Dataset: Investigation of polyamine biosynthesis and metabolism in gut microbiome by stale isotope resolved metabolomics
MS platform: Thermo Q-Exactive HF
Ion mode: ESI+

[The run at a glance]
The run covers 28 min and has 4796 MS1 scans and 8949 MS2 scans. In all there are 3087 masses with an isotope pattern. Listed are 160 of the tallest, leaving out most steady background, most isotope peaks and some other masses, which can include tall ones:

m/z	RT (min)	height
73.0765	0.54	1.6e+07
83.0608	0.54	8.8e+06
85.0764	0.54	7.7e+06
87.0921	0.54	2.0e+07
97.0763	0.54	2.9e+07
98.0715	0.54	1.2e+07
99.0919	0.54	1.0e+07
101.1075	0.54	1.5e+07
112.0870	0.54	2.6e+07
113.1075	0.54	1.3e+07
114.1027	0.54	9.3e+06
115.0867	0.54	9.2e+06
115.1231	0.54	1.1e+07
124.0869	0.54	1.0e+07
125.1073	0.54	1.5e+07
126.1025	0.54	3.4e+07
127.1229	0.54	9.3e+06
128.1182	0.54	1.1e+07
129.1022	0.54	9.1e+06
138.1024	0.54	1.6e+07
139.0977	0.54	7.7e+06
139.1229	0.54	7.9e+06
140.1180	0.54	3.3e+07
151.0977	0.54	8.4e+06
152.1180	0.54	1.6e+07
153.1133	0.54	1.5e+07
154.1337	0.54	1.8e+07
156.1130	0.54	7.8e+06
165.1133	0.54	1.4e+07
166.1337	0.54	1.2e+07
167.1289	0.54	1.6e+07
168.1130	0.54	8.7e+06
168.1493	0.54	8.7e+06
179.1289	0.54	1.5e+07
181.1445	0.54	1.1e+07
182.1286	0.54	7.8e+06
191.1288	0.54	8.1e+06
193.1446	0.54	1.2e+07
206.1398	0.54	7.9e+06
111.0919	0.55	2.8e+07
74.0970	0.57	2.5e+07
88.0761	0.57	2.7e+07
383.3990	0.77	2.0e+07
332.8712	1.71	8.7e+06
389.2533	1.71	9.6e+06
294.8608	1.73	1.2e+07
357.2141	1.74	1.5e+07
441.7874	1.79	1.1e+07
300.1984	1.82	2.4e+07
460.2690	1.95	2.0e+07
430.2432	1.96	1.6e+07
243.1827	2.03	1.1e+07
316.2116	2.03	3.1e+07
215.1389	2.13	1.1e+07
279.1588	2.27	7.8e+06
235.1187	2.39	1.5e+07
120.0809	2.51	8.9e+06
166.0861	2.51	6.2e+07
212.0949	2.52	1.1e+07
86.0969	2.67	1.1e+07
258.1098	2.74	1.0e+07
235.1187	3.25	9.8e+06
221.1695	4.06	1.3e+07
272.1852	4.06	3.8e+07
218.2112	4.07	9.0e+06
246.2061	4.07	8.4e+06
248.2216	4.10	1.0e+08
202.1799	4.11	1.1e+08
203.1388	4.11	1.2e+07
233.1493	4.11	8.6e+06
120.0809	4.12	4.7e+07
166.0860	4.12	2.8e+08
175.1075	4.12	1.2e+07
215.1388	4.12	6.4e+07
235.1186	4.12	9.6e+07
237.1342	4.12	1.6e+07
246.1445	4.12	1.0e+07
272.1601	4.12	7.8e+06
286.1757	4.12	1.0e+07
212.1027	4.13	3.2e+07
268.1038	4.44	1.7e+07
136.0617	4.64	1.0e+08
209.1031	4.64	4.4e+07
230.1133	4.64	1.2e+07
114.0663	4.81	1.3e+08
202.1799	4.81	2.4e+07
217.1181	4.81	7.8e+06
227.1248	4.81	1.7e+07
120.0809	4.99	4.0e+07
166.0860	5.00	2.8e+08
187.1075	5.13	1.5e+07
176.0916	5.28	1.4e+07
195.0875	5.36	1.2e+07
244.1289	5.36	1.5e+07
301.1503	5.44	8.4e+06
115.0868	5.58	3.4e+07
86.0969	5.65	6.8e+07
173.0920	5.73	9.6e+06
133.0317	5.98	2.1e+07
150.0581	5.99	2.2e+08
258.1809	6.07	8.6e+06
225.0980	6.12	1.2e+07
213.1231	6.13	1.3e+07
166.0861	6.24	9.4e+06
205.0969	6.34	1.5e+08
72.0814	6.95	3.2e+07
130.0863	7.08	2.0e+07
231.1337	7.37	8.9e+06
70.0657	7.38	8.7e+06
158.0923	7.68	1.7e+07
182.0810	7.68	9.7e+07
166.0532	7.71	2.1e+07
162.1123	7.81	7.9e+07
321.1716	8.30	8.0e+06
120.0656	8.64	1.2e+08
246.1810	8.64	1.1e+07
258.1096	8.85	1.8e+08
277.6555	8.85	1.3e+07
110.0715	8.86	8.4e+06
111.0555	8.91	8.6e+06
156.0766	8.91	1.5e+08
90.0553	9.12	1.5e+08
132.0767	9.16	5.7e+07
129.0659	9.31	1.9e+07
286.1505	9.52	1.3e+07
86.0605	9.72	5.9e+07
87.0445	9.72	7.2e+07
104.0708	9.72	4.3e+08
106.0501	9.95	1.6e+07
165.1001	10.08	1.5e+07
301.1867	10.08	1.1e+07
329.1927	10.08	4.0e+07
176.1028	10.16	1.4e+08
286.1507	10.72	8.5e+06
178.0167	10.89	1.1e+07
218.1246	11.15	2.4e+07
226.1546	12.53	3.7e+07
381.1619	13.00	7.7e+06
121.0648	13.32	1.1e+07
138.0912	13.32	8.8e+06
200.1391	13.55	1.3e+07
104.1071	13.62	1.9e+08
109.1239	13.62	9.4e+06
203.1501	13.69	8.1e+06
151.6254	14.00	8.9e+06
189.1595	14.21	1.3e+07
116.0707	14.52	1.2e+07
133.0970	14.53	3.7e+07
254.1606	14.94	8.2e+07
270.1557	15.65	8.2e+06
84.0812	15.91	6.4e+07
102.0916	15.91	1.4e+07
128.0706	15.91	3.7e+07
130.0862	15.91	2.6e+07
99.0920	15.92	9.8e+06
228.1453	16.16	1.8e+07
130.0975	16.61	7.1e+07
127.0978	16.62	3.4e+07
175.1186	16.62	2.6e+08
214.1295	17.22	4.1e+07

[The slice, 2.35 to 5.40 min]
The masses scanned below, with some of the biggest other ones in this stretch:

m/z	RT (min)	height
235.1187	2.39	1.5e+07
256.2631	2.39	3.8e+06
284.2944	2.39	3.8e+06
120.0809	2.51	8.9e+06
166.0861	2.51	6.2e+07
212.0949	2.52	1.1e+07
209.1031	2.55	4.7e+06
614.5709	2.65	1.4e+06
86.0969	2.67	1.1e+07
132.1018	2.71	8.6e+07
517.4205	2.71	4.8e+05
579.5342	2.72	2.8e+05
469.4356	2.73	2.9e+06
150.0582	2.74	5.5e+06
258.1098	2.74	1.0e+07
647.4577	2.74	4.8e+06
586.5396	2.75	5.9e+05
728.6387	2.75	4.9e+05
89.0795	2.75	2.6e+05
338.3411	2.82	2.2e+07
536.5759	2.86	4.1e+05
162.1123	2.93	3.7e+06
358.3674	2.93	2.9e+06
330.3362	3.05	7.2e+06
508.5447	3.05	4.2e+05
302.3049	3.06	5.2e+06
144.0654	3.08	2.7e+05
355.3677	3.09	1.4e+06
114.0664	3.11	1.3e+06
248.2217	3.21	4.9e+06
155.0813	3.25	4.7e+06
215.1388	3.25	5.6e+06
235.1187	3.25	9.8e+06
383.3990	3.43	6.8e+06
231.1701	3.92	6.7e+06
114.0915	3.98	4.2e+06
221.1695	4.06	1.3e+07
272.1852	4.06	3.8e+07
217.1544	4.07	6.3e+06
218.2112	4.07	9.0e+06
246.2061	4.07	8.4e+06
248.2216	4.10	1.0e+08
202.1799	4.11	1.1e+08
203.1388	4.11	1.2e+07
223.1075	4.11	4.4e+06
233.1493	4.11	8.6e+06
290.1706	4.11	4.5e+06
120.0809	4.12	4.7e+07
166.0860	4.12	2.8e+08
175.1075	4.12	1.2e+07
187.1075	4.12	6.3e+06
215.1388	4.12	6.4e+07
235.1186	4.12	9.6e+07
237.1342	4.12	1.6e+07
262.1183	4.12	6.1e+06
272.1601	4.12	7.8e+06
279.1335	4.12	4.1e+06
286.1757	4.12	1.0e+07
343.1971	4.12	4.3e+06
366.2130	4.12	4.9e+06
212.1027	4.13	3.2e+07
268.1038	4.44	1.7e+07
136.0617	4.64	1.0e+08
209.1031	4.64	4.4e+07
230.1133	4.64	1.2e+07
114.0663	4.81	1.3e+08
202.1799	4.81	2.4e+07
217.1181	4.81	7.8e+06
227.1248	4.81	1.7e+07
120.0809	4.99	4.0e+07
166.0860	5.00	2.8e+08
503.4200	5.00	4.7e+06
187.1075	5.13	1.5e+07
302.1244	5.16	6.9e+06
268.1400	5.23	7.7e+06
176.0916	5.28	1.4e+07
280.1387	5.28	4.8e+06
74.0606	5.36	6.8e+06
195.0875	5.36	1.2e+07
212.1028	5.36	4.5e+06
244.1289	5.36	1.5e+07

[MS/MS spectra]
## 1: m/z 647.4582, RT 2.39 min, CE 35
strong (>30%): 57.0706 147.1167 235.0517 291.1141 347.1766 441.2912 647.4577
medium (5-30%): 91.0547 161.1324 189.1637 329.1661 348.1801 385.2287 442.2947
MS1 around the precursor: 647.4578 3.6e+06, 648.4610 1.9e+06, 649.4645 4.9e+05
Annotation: Ion C42H64O3P+, likely [M+H]+ of C42H63O3P; structure open. Class: Benzene and substituted derivatives.
Peak assignments:
57.0706 C4H9+
91.0547 C7H7+
147.1167 C11H15+
161.1324 C12H17+
189.1637 C14H21+
235.0517 C12H12O3P+
291.1141 C16H20O3P+
347.1766 C20H28O3P+
647.4577 C42H64O3P+ (precursor)

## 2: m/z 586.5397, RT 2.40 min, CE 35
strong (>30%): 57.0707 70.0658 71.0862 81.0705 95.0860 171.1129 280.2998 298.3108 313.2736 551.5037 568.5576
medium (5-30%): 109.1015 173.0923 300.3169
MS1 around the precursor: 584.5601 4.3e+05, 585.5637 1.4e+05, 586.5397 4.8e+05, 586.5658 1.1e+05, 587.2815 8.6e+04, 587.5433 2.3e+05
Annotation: Best ion formula, uncertain: C35H72NO5+.
Peak assignments:
57.0707 C4H9+
71.0862 C5H11+
81.0705 C6H9+
95.0860 C7H11+
109.1015 C8H13+
280.2998 C19H38N+
298.3108 C19H40NO+
313.2736 C19H37O3+
551.5037 C35H67O4+ (loss of H2O + NH3)

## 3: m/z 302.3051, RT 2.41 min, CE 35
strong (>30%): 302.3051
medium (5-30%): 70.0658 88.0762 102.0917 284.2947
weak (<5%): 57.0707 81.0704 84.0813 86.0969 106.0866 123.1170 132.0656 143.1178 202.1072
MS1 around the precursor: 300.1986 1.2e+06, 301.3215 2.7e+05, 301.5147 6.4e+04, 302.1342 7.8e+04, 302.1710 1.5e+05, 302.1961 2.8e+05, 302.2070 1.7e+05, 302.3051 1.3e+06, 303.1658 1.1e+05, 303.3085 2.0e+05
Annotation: The ion is C18H40NO2+.
Peak assignments:
57.0707 C4H9+
81.0704 C6H9+
123.1170 C9H15+
284.2947 C18H38NO+ (loss of H2O)
302.3051 C18H40NO2+ (precursor)

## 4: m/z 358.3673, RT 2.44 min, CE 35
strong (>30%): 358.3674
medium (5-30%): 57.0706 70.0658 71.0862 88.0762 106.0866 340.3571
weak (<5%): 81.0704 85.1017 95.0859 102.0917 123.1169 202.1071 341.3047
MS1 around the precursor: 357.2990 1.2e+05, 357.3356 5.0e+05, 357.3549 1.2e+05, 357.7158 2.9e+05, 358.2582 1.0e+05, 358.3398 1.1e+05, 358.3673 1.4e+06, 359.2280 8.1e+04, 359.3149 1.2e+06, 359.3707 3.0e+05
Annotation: Best ion formula, uncertain: C22H48NO2+.
Peak assignments:
57.0706 C4H9+
70.0658 C4H8N+
71.0862 C5H11+
81.0704 C6H9+
85.1017 C6H13+
88.0762 C4H10NO+
95.0859 C7H11+
102.0917 C5H12NO+
106.0866 C4H12NO2+
123.1169 C9H15+
340.3571 C22H46NO+ (loss of H2O)
358.3674 C22H48NO2+ (precursor)

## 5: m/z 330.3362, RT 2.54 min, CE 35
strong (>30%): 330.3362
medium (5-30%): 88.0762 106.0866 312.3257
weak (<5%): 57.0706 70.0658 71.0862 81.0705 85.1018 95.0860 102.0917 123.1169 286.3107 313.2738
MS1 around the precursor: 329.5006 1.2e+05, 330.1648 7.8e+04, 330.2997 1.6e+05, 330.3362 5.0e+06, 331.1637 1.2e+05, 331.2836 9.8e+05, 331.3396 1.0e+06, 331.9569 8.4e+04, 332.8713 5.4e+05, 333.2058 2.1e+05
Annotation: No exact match. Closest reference: Lauryldiethanolamine, CCCCCCCCCCCCN(CCO)CCO ([M+H]+ 274.2741), shifted by +56.0626 (+C4H8). Formula C20H43NO2, [M+H]+. Suggests C4H8 more (longer chain). The link is tentative.
Peak assignments:
57.0706 C4H9+
70.0658 C4H8N+
71.0862 C5H11+
85.1018 C6H13+
88.0762 C4H10NO+
102.0917 C5H12NO+
106.0866 C4H12NO2+
286.3107 C18H40NO+ (loss of C2H4O)
312.3257 C20H42NO+ (loss of H2O)
330.3362 C20H44NO2+ (precursor)

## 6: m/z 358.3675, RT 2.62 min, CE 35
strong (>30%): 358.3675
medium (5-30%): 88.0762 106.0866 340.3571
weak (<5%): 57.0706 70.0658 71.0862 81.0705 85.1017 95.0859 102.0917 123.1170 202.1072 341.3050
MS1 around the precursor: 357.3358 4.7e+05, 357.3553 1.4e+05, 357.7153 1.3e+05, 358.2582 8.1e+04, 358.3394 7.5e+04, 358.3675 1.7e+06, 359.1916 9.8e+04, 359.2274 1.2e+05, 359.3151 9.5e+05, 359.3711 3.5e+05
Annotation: The ion is C22H48NO2+.
Peak assignments:
57.0706 C4H9+
71.0862 C5H11+
81.0705 C6H9+
85.1017 C6H13+
95.0859 C7H11+
123.1170 C9H15+
340.3571 C22H46NO+ (loss of H2O)
358.3675 C22H48NO2+ (precursor)

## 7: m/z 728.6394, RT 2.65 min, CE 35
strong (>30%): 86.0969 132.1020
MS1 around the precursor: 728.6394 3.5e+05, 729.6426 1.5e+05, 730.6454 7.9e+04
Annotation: Precursor ion composition C43H86NO7+; no structure assigned.
Peak assignments:
86.0969 C5H12N+
132.1020 C6H14NO2+

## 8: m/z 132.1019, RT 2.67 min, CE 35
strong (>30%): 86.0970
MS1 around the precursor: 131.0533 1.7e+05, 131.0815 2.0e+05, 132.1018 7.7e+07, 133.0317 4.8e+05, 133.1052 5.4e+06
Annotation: Tentatively Leucine, CC(C)CC(N)C(=O)O or a related isomer (C6H13NO2, [M+H]+). Class: Carboxylic acids and derivatives.
Peak assignments:
86.0970 C5H12N+ (loss of CH2O2)

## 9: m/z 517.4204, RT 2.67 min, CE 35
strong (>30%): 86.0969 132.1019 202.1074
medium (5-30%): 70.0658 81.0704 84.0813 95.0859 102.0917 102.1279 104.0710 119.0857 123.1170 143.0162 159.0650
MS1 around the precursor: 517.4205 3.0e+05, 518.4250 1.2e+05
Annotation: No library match. Ranked ion formulas (unconfirmed): C28H57N2O6+, score 0.46. Low-mass fragments fit 132.1019 C6H14NO2+, 123.1170 C9H15+, 119.0857 C9H11+, 104.0710 C4H10NO2+, 102.1279 C6H16N+, 102.0917 C5H12NO+, 95.0859 C7H11+, 86.0969 C5H12N+, 84.0813 C5H10N+, 81.0704 C6H9+, 70.0658 C4H8N+. Often a marker: 86.0969 (leucine or isoleucine immonium), 84.0813 (lysine or pipecolate immonium), 70.0658 (proline immonium); isomers are possible.

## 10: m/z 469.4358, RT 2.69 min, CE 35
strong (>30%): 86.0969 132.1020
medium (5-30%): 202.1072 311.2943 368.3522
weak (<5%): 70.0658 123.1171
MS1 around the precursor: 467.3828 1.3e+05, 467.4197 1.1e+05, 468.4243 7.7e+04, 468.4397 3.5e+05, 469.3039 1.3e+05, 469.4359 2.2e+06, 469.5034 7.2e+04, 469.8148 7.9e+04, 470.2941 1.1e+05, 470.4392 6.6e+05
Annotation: Best ion formula, uncertain: C28H57N2O3+. Class: Carboxylic acids and derivatives.
Peak assignments:
70.0658 C4H8N+
86.0969 C5H12N+
123.1171 C9H15+
132.1020 C6H14NO2+
311.2943 C20H39O2+ (loss of C8H18N2O)
368.3522 C23H46NO2+ (loss of C5H11NO)

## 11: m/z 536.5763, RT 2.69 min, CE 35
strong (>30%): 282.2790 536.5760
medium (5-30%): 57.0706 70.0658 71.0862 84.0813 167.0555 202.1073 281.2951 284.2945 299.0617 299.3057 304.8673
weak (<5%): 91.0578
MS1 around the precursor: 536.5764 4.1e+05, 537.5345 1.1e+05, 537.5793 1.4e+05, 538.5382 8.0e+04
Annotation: Best ion formula, uncertain: C36H74NO+. This spectrum alone may not be enough to confirm it.
Peak assignments:
57.0706 C4H9+
70.0658 C4H8N+
71.0862 C5H11+
84.0813 C5H10N+
282.2790 C18H36NO+
284.2945 C18H38NO+
536.5760 C36H74NO+ (precursor)

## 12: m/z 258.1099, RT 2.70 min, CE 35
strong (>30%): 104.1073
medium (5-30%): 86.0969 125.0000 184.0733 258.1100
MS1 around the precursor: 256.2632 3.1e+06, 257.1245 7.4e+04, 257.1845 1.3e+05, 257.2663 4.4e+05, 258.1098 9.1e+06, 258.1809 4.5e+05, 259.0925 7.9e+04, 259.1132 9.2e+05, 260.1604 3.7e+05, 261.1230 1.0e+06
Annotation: [M+H]+ of Glycero-3-phosphocholine (C8H20NO6P); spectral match. C[N+](C)(C)CCOP(=O)([O-])OCC(O)CO.
Peak assignments:
86.0969 C5H12N+ (loss of C3H9O6P)
104.1073 C5H14NO+ (loss of C3H7O5P)
125.0000 C2H6O4P+ (loss of C6H15NO2)
184.0733 C5H15NO4P+ (loss of C3H6O2)
258.1100 C8H21NO6P+ (precursor)

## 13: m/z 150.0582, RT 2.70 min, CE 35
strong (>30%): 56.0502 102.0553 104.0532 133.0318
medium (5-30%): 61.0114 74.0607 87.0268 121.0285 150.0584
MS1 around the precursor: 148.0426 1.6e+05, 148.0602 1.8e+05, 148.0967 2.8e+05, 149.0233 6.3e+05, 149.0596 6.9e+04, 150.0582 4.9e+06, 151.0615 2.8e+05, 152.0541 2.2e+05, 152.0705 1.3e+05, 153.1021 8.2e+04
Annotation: Putatively Methionine (C5H11NO2S, [M+H]+): CSCCC(N)C(=O)O Isomers are not excluded. Class: Carboxylic acids and derivatives.
Peak assignments:
56.0502 C3H6N+ (loss of C2H6O2S)
61.0114 C2H5S+ (loss of C3H7NO2)
74.0607 C3H8NO+ (loss of C2H4OS)
87.0268 C4H7S+ (loss of CH5NO2)
102.0553 C4H8NO2+ (loss of CH4S)
104.0532 C4H10NS+ (loss of CH2O2)
133.0318 C5H9O2S+ (loss of NH3)
150.0584 C5H12NO2S+ (precursor)

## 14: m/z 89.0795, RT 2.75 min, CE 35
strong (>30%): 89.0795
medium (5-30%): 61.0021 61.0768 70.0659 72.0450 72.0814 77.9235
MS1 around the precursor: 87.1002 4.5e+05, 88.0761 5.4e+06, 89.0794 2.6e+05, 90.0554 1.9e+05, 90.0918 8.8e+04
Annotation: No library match. No confident formula.

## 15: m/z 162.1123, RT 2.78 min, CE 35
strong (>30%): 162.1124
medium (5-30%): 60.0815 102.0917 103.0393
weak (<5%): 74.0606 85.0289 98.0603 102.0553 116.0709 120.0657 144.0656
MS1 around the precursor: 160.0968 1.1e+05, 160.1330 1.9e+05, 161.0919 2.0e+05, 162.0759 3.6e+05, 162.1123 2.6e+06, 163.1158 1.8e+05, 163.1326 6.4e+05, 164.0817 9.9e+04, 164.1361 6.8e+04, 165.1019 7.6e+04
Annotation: The ion is C7H16NO3+.
Peak assignments:
60.0815 C3H10N+ (loss of C4H6O3)
74.0606 C3H8NO+ (loss of C4H8O2)
85.0289 C4H5O2+
98.0603 C5H8NO+
102.0553 C4H8NO2+ (loss of C3H8O)
102.0917 C5H12NO+ (loss of C2H4O2)
103.0393 C4H7O3+ (loss of C3H9N)
116.0709 C5H10NO2+ (loss of C2H6O)
120.0657 C4H10NO3+ (loss of C3H6)
162.1124 C7H16NO3+ (precursor)

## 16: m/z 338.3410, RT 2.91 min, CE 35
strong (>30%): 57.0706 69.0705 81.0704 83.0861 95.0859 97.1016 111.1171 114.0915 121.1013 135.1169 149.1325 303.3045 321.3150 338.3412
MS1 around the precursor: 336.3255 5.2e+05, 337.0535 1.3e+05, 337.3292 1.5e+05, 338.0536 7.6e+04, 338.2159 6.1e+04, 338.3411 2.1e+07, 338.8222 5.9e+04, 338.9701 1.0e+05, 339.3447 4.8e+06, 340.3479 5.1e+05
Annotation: FA 22:1 amide, C22H43NO, [M+H]+ (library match). Class: fatty acid amide.
Peak assignments:
57.0706 C4H9+
69.0705 C5H9+
81.0704 C6H9+
83.0861 C6H11+
95.0859 C7H11+
97.1016 C7H13+
111.1171 C8H15+
114.0915 C6H12NO+
121.1013 C9H13+
135.1169 C10H15+
149.1325 C11H17+
303.3045 C22H39+ (loss of H2O + NH3)
321.3150 C22H41O+ (loss of NH3)
338.3412 C22H44NO+ (precursor)

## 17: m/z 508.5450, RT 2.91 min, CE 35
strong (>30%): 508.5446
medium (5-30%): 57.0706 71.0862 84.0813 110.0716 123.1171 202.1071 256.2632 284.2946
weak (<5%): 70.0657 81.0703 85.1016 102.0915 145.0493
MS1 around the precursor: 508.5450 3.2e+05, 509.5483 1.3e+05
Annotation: Ion C34H70NO+, likely [M+H]+ of C34H69NO; structure open.
Peak assignments:
57.0706 C4H9+
70.0657 C4H8N+
71.0862 C5H11+
81.0703 C6H9+
84.0813 C5H10N+
85.1016 C6H13+
102.0915 C5H12NO+
123.1171 C9H15+
256.2632 C16H34NO+
284.2946 C18H38NO+
508.5446 C34H70NO+ (precursor)

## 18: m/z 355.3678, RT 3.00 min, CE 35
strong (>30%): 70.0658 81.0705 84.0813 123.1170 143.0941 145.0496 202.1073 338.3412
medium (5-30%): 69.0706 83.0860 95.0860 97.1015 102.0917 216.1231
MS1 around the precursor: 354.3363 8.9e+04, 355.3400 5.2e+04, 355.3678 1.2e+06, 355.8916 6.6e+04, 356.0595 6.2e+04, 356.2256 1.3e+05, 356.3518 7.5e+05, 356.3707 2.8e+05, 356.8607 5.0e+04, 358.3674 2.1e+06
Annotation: The ion is C22H47N2O+.

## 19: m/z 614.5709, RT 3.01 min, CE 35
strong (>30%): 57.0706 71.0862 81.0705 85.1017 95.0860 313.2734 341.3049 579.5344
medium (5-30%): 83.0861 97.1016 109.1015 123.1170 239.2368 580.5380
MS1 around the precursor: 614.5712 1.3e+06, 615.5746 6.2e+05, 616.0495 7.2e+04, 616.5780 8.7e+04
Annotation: The fragments point to diacylglycerol: DG 16:0_18:0, C37H72O5, [M+NH4]+.
Peak assignments:
57.0706 C4H9+
71.0862 C5H11+
81.0705 C6H9+
83.0861 C6H11+
85.1017 C6H13+
95.0860 C7H11+
97.1016 C7H13+
109.1015 C8H13+
123.1170 C9H15+
239.2368 C16H31O+
313.2734 C19H37O3+
341.3049 C21H41O3+
579.5344 C37H71O4+ (loss of H2O + NH3)

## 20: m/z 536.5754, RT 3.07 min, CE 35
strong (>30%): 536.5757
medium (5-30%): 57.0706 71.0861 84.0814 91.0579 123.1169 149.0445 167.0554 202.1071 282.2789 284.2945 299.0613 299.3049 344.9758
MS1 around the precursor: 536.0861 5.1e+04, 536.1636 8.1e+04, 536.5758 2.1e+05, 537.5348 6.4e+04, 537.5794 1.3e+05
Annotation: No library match. No confident formula. Low-mass fragments fit 123.1169 C9H15+, 84.0814 C5H10N+, 71.0861 C5H11+, 57.0706 C4H9+. Often a marker: 84.0814 (lysine or pipecolate immonium); isomers are possible.

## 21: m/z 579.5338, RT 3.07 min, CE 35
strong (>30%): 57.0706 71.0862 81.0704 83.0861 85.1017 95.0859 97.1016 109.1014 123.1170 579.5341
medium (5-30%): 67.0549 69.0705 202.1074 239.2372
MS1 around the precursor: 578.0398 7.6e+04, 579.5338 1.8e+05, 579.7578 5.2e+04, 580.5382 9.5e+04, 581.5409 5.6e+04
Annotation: Comes out with scan 19, and together they fit one molecule, C37H72O5, as [M+NH4]+ there and [M+H-H2O]+ here. The ion is then C37H71O4+.
Peak assignments:
57.0706 C4H9+
67.0549 C5H7+
69.0705 C5H9+
71.0862 C5H11+
81.0704 C6H9+
83.0861 C6H11+
85.1017 C6H13+
95.0859 C7H11+
97.1016 C7H13+
109.1014 C8H13+
123.1170 C9H15+
239.2372 C16H31O+
579.5341 C37H71O4+ (precursor)

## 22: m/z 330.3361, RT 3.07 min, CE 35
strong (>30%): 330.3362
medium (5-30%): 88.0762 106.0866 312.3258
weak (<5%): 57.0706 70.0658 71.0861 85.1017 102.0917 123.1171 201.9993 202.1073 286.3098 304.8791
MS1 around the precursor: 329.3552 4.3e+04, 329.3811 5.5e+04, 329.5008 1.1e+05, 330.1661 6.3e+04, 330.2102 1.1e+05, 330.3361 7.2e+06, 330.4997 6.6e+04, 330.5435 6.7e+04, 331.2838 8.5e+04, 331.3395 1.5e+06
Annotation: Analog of Lauryldiethanolamine (CCCCCCCCCCCCN(CCO)CCO); mass difference +56.0626, +C4H8. Formula C20H43NO2, [M+H]+. The scaffold is a hypothesis.
Peak assignments:
57.0706 C4H9+
70.0658 C4H8N+
71.0861 C5H11+
85.1017 C6H13+
88.0762 C4H10NO+
102.0917 C5H12NO+
106.0866 C4H12NO2+
312.3258 C20H42NO+ (loss of H2O)
330.3362 C20H44NO2+ (precursor)

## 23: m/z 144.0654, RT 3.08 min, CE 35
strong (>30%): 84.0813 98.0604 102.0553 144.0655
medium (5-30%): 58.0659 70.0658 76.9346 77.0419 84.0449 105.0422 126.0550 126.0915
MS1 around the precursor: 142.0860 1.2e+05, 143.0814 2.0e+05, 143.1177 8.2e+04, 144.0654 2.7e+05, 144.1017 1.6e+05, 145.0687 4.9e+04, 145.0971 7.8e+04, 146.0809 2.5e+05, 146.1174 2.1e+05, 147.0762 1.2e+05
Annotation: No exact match. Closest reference: a known compound, CC(O)CNC(C)C(=O)O ([M+H]+ 148.0968), shifted by -4.0313 (-H4). Likely C6H9NO3, observed as [M+H]+. Probably four fewer hydrogens (two more double bonds or rings); the site is not known. The formula is firmer than the structure.
Peak assignments:
58.0659 C3H8N+ (loss of C3H2O3)
70.0658 C4H8N+ (loss of C2H2O3)
84.0449 C4H6NO+ (loss of C2H4O2)
98.0604 C5H8NO+ (loss of CH2O2)
102.0553 C4H8NO2+ (loss of C2H2O)
126.0550 C6H8NO2+ (loss of H2O)
144.0655 C6H10NO3+ (precursor)

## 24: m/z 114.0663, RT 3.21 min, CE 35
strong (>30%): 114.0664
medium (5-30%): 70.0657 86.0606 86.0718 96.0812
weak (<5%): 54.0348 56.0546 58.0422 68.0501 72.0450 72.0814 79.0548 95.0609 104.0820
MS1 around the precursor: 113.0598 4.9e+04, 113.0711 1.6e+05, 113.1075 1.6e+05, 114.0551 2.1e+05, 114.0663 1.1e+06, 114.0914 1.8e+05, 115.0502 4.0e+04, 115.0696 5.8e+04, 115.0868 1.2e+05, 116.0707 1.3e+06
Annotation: The ion is C4H8N3O+.

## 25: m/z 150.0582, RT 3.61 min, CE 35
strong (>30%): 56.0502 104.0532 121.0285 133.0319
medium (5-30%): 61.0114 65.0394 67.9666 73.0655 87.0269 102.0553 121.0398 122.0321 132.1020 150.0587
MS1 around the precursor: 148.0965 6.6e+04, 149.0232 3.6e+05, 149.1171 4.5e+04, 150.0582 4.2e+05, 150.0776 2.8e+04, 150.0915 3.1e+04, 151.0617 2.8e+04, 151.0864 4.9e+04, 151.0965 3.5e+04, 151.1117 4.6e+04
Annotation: [M+H]+, C5H11NO2S, O=C(O)C(N)CCSC, Methionine [level 2].
Peak assignments:
56.0502 C3H6N+ (loss of C2H6O2S)
61.0114 C2H5S+ (loss of C3H7NO2)
87.0269 C4H7S+ (loss of CH5NO2)
102.0553 C4H8NO2+ (loss of CH4S)
104.0532 C4H10NS+ (loss of CH2O2)
133.0319 C5H9O2S+ (loss of NH3)
150.0587 C5H12NO2S+ (precursor)

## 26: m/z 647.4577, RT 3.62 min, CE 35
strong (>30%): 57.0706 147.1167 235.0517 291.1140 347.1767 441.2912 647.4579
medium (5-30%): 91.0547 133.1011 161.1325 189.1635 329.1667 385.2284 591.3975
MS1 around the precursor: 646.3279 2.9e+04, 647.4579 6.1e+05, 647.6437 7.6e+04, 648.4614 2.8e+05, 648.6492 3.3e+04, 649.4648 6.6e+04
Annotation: Ion C42H64O3P+, likely [M+H]+ of C42H63O3P; structure open. Class: Benzene and substituted derivatives.
Peak assignments:
57.0706 C4H9+
91.0547 C7H7+
133.1011 C10H13+
147.1167 C11H15+
161.1325 C12H17+
189.1635 C14H21+
235.0517 C12H12O3P+
291.1140 C16H20O3P+
347.1767 C20H28O3P+
591.3975 C38H56O3P+ (loss of C4H8)
647.4579 C42H64O3P+ (precursor)

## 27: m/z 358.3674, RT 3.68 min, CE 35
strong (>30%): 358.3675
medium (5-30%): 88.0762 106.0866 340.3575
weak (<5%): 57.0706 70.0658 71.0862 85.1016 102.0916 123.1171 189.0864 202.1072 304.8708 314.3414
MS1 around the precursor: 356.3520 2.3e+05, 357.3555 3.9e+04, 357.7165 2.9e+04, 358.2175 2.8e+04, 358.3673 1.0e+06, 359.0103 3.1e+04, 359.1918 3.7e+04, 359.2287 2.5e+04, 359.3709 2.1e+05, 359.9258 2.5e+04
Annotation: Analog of Lauryldiethanolamine (CCCCCCCCCCCCN(CCO)CCO); mass difference +84.0939, +C6H12. That gives C22H47NO2 ([M+H]+). The formula is firmer than the structure.
Peak assignments:
57.0706 C4H9+
70.0658 C4H8N+
71.0862 C5H11+
85.1016 C6H13+
88.0762 C4H10NO+
102.0916 C5H12NO+
106.0866 C4H12NO2+
314.3414 C20H44NO+ (loss of C2H4O)
340.3575 C22H46NO+ (loss of H2O)
358.3675 C22H48NO2+ (precursor)

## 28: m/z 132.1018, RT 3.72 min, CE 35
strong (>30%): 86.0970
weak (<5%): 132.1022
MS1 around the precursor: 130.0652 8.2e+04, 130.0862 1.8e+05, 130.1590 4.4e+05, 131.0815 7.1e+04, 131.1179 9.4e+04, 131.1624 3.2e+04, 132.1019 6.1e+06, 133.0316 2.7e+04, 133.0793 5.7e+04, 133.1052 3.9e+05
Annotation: Ion C6H14NO2+, likely [M+H]+ of C6H13NO2; structure open. Class: Carboxylic acids and derivatives.
Possible structures for C6H13NO2 [M+H]+ (probability):
Leucine, CC(C)CC(N)C(=O)O: 0.12
Isoleucine, CCC(C)C(N)C(=O)O: 0.06
something else: 0.82
Peak assignments:
86.0970 C5H12N+ (loss of CH2O2)
132.1022 C6H14NO2+ (precursor)

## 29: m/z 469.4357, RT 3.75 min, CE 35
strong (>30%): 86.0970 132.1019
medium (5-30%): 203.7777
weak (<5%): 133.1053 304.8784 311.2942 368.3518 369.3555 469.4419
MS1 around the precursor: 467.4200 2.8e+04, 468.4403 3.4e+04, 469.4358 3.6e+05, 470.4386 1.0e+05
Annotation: Best ion formula, uncertain: C28H57N2O3+. Class: Carboxylic acids and derivatives.
Peak assignments:
86.0970 C5H12N+
132.1019 C6H14NO2+
311.2942 C20H39O2+ (loss of C8H18N2O)
368.3518 C23H46NO2+ (loss of C5H11NO)
469.4419 C28H57N2O3+ (precursor)

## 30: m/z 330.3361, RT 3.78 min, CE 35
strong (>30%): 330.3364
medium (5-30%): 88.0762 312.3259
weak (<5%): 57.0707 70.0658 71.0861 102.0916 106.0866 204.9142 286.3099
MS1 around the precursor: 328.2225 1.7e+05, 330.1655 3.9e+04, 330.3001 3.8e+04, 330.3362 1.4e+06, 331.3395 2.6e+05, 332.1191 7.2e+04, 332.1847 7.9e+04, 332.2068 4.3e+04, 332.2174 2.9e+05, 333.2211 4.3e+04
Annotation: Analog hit: Lauryldiethanolamine | CCCCCCCCCCCCN(CCO)CCO | [M+H]+ | delta +56.0626 | +C4H8. Formula C20H43NO2, [M+H]+. Likely change: C4H8 more (longer chain). The formula is firmer than the structure.
Peak assignments:
57.0707 C4H9+
70.0658 C4H8N+
71.0861 C5H11+
88.0762 C4H10NO+
102.0916 C5H12NO+
106.0866 C4H12NO2+
312.3259 C20H42NO+ (loss of H2O)
330.3364 C20H44NO2+ (precursor)

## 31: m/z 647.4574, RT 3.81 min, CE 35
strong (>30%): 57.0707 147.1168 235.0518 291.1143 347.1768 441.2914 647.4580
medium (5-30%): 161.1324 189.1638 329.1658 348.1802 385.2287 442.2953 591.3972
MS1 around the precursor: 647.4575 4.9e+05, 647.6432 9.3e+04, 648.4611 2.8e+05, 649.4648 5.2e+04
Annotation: Ion C42H64O3P+, likely [M+H]+ of C42H63O3P; structure open. Class: Benzene and substituted derivatives.
Peak assignments:
57.0707 C4H9+
147.1168 C11H15+
161.1324 C12H17+
189.1638 C14H21+
235.0518 C12H12O3P+
291.1143 C16H20O3P+
347.1768 C20H28O3P+
591.3972 C38H56O3P+ (loss of C4H8)
647.4580 C42H64O3P+ (precursor)

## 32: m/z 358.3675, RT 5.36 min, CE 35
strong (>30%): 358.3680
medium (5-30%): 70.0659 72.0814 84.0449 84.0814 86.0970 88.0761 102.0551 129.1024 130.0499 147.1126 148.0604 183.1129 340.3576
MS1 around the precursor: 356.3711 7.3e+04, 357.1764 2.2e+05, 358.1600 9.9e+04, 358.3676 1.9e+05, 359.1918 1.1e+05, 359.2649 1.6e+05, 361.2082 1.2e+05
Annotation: Best ion formula, uncertain: C22H48NO2+. A better scan would help confirm this.

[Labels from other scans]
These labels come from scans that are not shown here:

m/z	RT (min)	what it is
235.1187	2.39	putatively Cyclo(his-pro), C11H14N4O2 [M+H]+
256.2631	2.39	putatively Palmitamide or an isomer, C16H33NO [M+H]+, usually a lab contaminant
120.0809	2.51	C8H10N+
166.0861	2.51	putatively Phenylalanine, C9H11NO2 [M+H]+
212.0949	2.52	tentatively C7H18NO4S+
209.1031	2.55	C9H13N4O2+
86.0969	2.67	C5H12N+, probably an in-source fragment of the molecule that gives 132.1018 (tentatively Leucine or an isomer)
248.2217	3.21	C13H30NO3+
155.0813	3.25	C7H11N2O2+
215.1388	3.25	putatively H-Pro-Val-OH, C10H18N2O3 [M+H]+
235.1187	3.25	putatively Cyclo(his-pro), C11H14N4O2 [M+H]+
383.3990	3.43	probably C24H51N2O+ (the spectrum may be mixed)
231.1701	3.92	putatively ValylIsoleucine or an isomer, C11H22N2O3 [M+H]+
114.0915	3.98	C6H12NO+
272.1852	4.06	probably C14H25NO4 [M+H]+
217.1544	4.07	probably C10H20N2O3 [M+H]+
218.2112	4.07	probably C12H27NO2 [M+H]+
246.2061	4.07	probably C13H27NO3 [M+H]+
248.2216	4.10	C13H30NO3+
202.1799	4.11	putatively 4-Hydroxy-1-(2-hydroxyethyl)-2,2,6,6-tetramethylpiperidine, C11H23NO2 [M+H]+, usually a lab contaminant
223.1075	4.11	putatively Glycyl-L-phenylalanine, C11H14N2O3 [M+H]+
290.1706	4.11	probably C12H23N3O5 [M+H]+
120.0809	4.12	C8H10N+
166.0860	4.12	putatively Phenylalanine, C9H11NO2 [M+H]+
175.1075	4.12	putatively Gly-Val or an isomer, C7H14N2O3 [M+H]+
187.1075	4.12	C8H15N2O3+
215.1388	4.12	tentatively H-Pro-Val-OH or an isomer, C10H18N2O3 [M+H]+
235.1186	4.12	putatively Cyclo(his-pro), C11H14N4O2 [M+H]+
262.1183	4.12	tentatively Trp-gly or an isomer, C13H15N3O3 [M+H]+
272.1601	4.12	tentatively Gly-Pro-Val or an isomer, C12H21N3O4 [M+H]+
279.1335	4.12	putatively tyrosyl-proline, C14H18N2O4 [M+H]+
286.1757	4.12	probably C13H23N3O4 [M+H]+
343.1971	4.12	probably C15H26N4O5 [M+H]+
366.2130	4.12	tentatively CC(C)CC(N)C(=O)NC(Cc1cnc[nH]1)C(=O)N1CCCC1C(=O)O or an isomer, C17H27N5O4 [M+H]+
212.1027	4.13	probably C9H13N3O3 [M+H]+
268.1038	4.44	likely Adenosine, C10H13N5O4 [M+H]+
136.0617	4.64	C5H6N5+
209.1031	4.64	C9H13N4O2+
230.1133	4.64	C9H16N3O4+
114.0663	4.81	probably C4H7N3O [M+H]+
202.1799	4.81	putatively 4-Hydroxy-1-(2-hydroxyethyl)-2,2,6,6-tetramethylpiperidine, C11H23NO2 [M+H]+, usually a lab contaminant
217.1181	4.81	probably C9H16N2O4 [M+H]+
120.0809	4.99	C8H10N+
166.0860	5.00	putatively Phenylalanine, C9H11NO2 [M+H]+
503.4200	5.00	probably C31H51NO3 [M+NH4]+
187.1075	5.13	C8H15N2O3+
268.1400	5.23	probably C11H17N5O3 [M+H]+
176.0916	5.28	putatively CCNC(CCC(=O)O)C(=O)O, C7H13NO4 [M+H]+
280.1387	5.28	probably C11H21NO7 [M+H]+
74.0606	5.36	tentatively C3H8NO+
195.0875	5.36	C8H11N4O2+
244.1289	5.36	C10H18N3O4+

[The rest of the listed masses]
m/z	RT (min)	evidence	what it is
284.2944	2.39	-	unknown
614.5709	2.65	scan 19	DG 16:0_18:0, C37H72O5 [M+NH4]+
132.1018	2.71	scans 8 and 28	tentatively Leucine or an isomer, C6H13NO2 [M+H]+
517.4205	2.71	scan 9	unknown
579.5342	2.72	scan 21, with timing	probably [M+H-H2O]+ of the molecule that gives 614.5709 (DG 16:0_18:0)
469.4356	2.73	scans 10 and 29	tentatively C28H57N2O3+
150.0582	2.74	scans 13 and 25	putatively Methionine, C5H11NO2S [M+H]+
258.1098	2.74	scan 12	putatively Glycero-3-phosphocholine, C8H20NO6P [M+H]+
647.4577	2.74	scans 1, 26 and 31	probably C42H63O3P [M+H]+
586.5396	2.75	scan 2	tentatively C35H72NO5+
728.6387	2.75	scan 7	C43H86NO7+
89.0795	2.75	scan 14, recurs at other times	unknown (perhaps background, or a peak's tail)
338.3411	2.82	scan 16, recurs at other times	putatively FA 22:1 amide, C22H43NO [M+H]+, usually a lab contaminant (perhaps background, or a peak's tail)
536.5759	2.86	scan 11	tentatively C36H74NO+
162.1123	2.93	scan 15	C7H16NO3+
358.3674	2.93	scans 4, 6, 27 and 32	probably C22H47NO2 [M+H]+
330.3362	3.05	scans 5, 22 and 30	probably C20H43NO2 [M+H]+
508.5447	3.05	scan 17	probably C34H69NO [M+H]+
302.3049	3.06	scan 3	C18H40NO2+
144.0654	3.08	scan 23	probably C6H9NO3 [M+H]+
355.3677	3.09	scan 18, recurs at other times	probably C22H47N2O+ (perhaps background, or a peak's tail)
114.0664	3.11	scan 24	probably C4H8N3O+
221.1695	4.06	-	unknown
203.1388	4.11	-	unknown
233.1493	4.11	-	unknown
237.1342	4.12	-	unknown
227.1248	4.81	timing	probably [2M+H]+ of the molecule that gives 114.0663 (C4H7N3O)
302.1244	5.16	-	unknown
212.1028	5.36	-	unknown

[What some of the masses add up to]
- At 2.65 min, 2 masses probably come from one molecule, DG 16:0_18:0 (C37H72O5): 614.5709 [M+NH4]+ and 579.5342 [M+H-H2O]+.
- At 2.71 min, 2 masses probably come from one molecule, tentatively Leucine or an isomer (C6H13NO2): 132.1018 [M+H]+ and 86.0969 fragment.
- At 4.81 min, 2 masses probably come from one molecule, C4H7N3O: 114.0663 [M+H]+ and 227.1248 [2M+H]+.